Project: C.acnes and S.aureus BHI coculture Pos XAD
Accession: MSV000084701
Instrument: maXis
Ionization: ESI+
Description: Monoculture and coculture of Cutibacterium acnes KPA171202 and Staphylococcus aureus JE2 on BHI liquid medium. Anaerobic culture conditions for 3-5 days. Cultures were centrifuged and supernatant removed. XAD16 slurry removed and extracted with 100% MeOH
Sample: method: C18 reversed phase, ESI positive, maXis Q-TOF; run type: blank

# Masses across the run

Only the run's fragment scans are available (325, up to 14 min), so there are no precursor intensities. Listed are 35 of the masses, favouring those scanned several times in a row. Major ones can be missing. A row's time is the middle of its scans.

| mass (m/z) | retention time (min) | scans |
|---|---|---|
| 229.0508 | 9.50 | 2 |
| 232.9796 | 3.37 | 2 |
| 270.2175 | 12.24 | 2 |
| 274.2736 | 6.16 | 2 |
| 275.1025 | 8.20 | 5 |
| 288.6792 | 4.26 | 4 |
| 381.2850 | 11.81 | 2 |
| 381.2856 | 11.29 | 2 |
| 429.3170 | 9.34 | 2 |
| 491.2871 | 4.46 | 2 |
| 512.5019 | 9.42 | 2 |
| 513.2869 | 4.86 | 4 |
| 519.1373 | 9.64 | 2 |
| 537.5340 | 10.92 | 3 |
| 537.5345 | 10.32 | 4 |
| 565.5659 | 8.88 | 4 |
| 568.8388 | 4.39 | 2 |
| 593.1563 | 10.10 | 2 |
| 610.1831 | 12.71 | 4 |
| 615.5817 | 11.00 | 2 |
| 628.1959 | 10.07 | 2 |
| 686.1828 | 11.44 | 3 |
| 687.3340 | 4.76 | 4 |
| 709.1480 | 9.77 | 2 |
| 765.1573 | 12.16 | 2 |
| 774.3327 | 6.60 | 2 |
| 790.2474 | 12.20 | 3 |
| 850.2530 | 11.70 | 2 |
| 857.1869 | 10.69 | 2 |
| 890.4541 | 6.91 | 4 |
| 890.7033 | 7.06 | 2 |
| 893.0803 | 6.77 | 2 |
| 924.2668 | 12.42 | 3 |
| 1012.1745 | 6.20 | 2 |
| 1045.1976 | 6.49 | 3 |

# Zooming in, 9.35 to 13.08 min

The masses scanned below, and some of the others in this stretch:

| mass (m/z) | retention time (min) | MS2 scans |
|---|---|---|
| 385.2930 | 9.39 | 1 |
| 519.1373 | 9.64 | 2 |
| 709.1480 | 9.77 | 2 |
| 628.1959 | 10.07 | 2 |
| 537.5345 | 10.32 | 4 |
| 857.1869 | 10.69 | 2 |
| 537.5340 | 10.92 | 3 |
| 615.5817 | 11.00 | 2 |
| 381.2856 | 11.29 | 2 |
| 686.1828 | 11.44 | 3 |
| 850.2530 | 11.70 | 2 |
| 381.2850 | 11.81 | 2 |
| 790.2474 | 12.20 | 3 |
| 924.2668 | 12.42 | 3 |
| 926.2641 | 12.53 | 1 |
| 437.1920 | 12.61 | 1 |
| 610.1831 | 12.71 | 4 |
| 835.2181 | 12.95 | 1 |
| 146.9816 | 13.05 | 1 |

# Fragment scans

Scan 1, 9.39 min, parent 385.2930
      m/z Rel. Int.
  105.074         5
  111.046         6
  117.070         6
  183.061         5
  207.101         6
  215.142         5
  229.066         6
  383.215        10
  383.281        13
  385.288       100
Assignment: Ion formula probably C20H42NaO5+. Another ion of the same compound would help confirm this.

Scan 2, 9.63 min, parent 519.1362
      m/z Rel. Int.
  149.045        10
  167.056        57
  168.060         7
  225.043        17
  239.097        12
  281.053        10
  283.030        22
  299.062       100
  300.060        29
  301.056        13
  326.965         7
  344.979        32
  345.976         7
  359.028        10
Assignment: Likely siloxane background ion. Confidence 0.95.

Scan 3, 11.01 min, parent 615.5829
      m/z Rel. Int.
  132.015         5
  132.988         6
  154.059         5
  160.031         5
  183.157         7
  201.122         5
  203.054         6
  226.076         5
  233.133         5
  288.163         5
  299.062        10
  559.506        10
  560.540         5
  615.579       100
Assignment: Ion formula probably C38H76N2NaO2+. Another ion of the same compound would help confirm this.

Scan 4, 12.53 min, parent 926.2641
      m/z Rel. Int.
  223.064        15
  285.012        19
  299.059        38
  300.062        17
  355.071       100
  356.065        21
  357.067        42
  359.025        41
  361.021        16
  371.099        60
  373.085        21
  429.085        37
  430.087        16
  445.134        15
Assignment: Likely siloxane background ion. Confidence 0.95.

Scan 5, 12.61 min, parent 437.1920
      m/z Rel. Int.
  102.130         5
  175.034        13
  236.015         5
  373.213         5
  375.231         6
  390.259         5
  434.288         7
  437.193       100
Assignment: Ion formula probably C24H30NaO6+.

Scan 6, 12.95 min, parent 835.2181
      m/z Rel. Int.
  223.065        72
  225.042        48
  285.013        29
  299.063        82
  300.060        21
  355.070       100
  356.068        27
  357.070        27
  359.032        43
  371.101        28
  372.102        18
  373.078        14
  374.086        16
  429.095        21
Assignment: Likely siloxane background ion. Confidence 0.95.

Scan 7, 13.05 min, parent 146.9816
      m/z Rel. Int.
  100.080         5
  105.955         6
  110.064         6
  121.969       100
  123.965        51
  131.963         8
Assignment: Likely inorganic or metal-containing ion. Confidence 0.80.

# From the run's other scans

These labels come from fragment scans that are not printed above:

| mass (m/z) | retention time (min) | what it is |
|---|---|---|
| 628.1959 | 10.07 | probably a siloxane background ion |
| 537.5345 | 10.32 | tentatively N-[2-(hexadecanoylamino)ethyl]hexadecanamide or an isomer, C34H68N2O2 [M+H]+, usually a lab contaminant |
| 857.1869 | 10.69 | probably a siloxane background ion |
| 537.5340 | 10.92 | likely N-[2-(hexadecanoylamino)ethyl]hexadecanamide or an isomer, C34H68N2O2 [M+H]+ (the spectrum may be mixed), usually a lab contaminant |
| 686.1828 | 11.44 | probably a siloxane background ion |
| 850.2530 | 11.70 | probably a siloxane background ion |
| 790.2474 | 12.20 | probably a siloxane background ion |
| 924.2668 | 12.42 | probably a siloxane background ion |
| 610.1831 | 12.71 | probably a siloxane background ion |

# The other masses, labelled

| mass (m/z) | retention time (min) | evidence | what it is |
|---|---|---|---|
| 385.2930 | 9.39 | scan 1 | tentatively C20H42NaO5+ |
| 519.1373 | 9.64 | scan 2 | probably a siloxane background ion |
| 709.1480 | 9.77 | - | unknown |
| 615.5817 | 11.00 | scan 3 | tentatively C38H76N2NaO2+ |
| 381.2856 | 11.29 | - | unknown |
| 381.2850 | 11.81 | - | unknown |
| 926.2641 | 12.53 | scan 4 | probably a siloxane background ion |
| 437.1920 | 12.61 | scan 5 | tentatively C24H30NaO6+ |
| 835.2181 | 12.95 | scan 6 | probably a siloxane background ion |
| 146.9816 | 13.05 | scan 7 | probably an inorganic or metal-containing ion |